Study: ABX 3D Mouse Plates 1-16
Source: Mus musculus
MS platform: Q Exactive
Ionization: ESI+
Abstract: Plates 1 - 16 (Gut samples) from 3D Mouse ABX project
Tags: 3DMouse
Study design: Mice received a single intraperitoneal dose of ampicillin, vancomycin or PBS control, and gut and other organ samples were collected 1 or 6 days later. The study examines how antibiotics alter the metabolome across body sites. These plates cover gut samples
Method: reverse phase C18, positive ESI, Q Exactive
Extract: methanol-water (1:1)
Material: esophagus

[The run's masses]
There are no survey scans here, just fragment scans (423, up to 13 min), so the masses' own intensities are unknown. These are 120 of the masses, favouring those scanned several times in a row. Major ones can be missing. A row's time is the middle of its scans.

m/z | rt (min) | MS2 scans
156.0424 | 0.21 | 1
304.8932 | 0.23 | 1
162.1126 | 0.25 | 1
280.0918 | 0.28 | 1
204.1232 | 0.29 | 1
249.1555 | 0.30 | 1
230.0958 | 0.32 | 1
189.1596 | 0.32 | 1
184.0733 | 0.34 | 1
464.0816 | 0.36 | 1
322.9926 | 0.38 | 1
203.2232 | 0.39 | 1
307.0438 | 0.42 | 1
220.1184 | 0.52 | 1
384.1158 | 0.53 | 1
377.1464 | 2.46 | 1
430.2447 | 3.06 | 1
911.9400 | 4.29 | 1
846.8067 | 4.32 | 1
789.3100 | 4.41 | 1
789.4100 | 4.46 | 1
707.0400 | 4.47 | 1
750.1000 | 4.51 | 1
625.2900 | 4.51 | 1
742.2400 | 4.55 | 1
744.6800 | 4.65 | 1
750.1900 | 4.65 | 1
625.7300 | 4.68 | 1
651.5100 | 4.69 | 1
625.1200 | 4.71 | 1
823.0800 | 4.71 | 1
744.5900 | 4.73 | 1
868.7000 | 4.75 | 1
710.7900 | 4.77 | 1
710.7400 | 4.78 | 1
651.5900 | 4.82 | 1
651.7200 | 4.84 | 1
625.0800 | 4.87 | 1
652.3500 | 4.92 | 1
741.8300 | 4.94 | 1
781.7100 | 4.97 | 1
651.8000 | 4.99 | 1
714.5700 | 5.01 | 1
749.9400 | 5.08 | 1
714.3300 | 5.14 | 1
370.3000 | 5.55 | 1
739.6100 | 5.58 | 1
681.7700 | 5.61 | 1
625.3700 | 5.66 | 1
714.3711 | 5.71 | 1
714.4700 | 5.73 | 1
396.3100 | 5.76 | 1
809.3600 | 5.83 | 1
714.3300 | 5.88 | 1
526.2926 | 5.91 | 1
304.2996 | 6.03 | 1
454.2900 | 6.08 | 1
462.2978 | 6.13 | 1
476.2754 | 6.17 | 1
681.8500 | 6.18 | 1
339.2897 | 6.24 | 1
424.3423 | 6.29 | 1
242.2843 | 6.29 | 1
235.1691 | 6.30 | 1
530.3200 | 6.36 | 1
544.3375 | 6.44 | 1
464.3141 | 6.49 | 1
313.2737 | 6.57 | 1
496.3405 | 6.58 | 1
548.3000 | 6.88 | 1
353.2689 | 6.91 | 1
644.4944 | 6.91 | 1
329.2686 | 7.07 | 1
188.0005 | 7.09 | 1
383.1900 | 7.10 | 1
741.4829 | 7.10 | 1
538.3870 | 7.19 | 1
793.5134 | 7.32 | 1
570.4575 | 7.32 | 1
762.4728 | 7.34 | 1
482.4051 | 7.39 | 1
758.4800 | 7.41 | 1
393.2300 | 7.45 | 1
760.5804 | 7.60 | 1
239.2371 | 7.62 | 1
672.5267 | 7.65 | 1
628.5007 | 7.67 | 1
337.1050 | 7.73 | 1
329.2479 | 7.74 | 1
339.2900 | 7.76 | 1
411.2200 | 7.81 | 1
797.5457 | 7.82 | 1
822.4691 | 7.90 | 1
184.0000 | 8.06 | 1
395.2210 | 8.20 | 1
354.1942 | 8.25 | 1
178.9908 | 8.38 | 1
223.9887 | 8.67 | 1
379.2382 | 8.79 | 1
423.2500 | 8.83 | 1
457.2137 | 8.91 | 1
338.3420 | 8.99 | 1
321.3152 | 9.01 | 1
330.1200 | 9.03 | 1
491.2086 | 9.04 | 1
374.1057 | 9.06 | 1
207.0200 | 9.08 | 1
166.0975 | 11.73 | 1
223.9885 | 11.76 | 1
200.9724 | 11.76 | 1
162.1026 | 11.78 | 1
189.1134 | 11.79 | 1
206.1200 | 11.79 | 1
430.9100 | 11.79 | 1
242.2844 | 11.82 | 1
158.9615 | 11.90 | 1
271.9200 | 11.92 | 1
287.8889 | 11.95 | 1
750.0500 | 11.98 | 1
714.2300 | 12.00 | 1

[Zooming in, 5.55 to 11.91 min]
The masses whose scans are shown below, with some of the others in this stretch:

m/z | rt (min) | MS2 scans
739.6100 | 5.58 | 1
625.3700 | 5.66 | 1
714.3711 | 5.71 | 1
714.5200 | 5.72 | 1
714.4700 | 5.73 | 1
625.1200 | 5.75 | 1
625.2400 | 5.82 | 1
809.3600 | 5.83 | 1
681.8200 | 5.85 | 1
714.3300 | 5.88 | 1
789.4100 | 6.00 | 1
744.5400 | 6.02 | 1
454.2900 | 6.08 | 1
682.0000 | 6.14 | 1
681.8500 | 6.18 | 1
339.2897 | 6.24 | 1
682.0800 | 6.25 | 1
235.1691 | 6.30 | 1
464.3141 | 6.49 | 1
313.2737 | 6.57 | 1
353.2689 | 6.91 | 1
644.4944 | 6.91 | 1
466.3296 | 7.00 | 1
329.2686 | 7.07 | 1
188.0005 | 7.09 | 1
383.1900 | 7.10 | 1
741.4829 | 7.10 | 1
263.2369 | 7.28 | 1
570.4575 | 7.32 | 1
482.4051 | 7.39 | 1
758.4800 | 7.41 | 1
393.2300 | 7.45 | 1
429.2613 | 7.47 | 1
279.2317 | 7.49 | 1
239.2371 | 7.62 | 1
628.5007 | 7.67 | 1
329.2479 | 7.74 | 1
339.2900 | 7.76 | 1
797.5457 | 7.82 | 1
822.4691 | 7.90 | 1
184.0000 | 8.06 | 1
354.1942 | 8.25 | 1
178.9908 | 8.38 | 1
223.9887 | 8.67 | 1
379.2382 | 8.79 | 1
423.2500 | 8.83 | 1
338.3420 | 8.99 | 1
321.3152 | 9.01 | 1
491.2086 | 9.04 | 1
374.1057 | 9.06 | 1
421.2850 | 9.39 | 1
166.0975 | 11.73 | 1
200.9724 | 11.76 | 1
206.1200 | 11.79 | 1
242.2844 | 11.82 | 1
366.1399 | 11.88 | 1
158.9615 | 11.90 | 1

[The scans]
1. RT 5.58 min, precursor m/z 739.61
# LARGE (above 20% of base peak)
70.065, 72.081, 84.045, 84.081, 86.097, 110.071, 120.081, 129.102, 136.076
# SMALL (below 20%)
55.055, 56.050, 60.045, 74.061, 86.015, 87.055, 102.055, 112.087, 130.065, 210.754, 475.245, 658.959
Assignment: Fragments with one fitting formula: 120.081 C8H10N+, 86.097 C5H12N+, 84.081 C5H10N+, 72.081 C4H10N+, 70.065 C4H8N+. Formula: undetermined. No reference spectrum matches.

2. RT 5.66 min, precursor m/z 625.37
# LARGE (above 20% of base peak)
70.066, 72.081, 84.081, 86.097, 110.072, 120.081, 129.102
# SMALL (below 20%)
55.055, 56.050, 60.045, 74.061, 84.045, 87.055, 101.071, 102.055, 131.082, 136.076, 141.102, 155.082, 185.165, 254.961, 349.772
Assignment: Fragments with one fitting formula: 120.081 C8H10N+, 110.072 C5H8N3+, 86.097 C5H12N+, 72.081 C4H10N+, 70.066 C4H8N+. Formula: undetermined. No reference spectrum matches.

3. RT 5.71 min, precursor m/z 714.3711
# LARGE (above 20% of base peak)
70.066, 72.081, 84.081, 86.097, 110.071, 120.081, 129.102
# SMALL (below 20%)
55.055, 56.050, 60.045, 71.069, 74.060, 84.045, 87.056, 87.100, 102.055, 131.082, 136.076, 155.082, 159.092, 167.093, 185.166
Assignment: Fragments with one fitting formula: 120.081 C8H10N+, 110.071 C5H8N3+, 86.097 C5H12N+, 72.081 C4H10N+, 70.066 C4H8N+. Formula: undetermined. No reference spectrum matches.

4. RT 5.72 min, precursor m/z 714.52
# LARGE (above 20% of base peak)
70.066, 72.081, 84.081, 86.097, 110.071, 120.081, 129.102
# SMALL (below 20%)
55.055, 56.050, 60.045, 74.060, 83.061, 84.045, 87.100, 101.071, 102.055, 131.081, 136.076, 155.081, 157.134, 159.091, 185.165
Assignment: Fragments with one fitting formula: 110.071 C5H8N3+, 86.097 C5H12N+, 84.081 C5H10N+, 72.081 C4H10N+, 70.066 C4H8N+. Formula: undetermined. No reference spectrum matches.

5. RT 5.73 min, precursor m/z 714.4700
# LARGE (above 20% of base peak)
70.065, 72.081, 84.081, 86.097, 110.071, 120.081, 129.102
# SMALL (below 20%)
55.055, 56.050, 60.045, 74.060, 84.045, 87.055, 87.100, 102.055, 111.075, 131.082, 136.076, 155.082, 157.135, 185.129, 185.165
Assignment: Fragments with one fitting formula: 110.071 C5H8N3+, 86.097 C5H12N+, 84.081 C5H10N+, 72.081 C4H10N+, 70.065 C4H8N+. Formula: undetermined. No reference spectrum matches.

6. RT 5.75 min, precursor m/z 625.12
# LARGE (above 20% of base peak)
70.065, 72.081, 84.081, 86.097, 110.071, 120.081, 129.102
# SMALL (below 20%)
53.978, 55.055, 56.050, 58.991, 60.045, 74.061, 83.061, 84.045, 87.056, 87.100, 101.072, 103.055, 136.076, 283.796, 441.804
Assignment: Fragments with one fitting formula: 120.081 C8H10N+, 110.071 C5H8N3+, 86.097 C5H12N+, 72.081 C4H10N+, 70.065 C4H8N+. Formula: undetermined. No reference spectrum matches.

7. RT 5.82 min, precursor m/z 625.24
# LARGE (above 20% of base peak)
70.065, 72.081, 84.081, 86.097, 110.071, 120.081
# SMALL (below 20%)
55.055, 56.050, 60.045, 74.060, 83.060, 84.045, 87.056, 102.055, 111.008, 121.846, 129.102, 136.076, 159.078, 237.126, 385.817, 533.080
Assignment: Fragments with one fitting formula: 120.081 C8H10N+, 110.071 C5H8N3+, 86.097 C5H12N+, 72.081 C4H10N+, 70.065 C4H8N+. Formula: undetermined. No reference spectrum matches.

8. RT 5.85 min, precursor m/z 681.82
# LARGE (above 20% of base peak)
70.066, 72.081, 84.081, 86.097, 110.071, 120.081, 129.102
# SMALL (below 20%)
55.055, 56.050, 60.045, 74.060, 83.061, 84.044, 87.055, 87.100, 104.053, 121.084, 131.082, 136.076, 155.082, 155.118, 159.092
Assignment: Fragments with one fitting formula: 120.081 C8H10N+, 110.071 C5H8N3+, 86.097 C5H12N+, 72.081 C4H10N+, 70.066 C4H8N+. Formula: undetermined. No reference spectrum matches.

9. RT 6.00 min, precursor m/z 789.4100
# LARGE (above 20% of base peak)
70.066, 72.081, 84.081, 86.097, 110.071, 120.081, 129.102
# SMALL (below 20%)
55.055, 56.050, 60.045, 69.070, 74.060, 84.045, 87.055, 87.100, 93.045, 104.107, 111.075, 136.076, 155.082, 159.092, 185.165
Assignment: Fragments with one fitting formula: 110.071 C5H8N3+, 86.097 C5H12N+, 84.081 C5H10N+, 72.081 C4H10N+, 70.066 C4H8N+. Formula: undetermined. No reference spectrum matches.

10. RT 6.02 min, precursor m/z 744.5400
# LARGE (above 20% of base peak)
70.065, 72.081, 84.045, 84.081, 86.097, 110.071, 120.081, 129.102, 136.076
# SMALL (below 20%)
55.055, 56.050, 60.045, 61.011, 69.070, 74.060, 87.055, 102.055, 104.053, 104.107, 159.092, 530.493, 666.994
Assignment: Fragments with one fitting formula: 110.071 C5H8N3+, 86.097 C5H12N+, 84.081 C5H10N+, 72.081 C4H10N+, 70.065 C4H8N+. Formula: undetermined. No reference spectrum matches.

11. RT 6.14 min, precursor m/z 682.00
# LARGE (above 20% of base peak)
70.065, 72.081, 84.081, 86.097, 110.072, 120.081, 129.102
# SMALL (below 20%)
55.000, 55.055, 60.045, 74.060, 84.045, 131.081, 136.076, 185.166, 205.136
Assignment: Fragments with one fitting formula: 110.072 C5H8N3+, 86.097 C5H12N+, 84.081 C5H10N+, 72.081 C4H10N+, 70.065 C4H8N+. Formula: undetermined. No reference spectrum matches.

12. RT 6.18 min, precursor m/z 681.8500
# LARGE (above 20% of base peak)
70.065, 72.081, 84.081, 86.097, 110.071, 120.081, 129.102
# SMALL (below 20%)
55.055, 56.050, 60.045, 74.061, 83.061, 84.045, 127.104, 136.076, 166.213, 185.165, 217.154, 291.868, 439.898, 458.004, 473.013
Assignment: Fragments with one fitting formula: 110.071 C5H8N3+, 86.097 C5H12N+, 84.081 C5H10N+, 72.081 C4H10N+, 70.065 C4H8N+. Formula: undetermined. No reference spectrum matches.

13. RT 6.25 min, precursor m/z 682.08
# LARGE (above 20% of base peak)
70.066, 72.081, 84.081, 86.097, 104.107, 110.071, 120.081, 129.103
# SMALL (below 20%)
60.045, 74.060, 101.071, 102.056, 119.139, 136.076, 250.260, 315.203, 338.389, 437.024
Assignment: Fragments with one fitting formula: 110.071 C5H8N3+, 86.097 C5H12N+, 84.081 C5H10N+, 72.081 C4H10N+, 70.066 C4H8N+. Formula: undetermined. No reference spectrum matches.

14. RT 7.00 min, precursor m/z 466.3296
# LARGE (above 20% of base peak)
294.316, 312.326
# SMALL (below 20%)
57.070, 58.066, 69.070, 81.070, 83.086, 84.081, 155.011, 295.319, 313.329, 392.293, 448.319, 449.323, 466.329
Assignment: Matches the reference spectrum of LPE O-18:1: C23H48NO6P, ion [M+H]+. The chain is known only by its carbons and double bonds. (ether lysophosphatidylethanolamine)

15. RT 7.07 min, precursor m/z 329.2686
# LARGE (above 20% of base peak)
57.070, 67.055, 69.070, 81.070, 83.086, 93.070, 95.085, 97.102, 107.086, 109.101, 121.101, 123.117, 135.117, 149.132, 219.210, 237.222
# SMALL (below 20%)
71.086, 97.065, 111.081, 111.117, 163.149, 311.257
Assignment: Lipid MG 16:1 (C19H36O4, [M+H]+), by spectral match. Double-bond position and branching are not determined. Class: monoacylglycerol.

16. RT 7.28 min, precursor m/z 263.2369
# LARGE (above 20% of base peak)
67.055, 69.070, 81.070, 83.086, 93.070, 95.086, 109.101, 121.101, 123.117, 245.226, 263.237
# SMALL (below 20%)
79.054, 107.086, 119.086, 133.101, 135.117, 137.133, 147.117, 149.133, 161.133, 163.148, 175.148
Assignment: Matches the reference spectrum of FA 18:2: C18H32O2, ion [M+H-H2O]+. Double-bond position and branching are not determined. Belongs to fatty acid.

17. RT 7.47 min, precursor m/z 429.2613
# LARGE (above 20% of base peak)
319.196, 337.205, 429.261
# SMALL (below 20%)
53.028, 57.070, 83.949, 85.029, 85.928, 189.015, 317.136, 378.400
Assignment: Fragments with one fitting formula: 85.029 C4H5O2+, 57.070 C4H9+. Formula: undetermined. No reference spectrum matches.

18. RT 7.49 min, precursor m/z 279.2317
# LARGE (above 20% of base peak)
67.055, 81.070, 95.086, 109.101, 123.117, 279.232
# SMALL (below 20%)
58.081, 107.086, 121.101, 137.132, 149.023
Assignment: [M+H]+ of FA 18:3, C18H30O2; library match, given at the level the spectrum supports. The chain is known only by its carbons and double bonds. Belongs to fatty acid.

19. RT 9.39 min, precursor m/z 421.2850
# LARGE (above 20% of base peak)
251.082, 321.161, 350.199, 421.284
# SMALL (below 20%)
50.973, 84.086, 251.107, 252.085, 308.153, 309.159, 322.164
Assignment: Formula: undetermined. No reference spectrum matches.

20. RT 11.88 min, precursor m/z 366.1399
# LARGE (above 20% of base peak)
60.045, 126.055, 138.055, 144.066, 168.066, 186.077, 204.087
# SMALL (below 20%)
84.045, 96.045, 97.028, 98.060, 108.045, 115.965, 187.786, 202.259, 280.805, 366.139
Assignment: Neutral formula C14H25NO11 ([M+H-H2O]+); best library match Glycan Lacto-N-biose, SMILES CC(=O)NC1C(O)OC(CO)C(O)C1OC1OC(CO)C(O)C(O)C1O. No standard was run, so an isomer is possible. (Organic oxygen compounds > Organooxygen compounds)

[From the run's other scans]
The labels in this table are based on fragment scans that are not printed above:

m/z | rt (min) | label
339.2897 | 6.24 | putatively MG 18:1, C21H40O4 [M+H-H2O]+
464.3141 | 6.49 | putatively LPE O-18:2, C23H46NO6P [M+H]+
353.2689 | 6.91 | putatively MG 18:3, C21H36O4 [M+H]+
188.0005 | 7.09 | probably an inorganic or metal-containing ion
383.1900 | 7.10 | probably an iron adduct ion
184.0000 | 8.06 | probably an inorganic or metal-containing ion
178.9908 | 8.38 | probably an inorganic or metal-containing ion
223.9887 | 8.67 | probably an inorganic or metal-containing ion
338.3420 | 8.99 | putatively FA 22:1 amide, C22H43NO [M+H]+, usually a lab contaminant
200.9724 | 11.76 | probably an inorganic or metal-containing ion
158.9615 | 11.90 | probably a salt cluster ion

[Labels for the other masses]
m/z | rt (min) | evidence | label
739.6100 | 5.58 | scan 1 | unlabelled
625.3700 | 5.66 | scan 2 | unlabelled
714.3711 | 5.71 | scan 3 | unlabelled
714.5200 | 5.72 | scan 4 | unlabelled
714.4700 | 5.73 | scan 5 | unlabelled
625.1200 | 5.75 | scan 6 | unlabelled
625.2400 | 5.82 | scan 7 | unlabelled
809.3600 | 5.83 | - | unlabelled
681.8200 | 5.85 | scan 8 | unlabelled
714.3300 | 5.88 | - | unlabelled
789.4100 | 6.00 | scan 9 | unlabelled
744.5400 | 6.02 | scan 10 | unlabelled
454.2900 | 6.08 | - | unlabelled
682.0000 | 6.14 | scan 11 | unlabelled
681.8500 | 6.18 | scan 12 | unlabelled
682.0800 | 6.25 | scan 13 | unlabelled
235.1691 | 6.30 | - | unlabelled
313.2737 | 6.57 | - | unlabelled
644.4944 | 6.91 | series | likely an ethoxylated polymer, one of a series with steps of C2H4O
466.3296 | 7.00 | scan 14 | putatively LPE O-18:1, C23H48NO6P [M+H]+
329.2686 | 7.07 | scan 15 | putatively MG 16:1, C19H36O4 [M+H]+
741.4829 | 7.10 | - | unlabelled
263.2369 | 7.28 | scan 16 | putatively FA 18:2, C18H32O2 [M+H-H2O]+
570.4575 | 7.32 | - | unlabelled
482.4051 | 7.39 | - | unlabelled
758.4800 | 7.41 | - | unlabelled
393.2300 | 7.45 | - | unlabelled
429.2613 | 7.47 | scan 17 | unlabelled
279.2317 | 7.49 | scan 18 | putatively FA 18:3, C18H30O2 [M+H]+
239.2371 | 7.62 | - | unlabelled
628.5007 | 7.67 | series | likely an ethoxylated polymer, one of a series with steps of C2H4O
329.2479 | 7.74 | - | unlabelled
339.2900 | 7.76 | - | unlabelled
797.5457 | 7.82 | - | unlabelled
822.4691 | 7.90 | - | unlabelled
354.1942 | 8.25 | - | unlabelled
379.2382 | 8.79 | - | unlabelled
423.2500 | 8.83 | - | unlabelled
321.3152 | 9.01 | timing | probably [M+H-NH3]+ of the molecule that gives 338.3420 (putatively FA 22:1 amide), usually a lab contaminant
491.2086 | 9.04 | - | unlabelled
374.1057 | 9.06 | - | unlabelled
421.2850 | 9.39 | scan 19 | unlabelled
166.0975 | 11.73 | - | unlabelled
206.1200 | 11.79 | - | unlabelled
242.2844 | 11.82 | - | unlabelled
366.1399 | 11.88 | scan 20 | putatively Glycan Lacto-N-biose or an isomer, C14H25NO11 [M+H-H2O]+

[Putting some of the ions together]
- At 8.99 min, 2 masses probably come from one molecule, putatively FA 22:1 amide (C22H43NO), usually a lab contaminant: 338.3420 [M+H]+ and 321.3152 [M+H-NH3]+.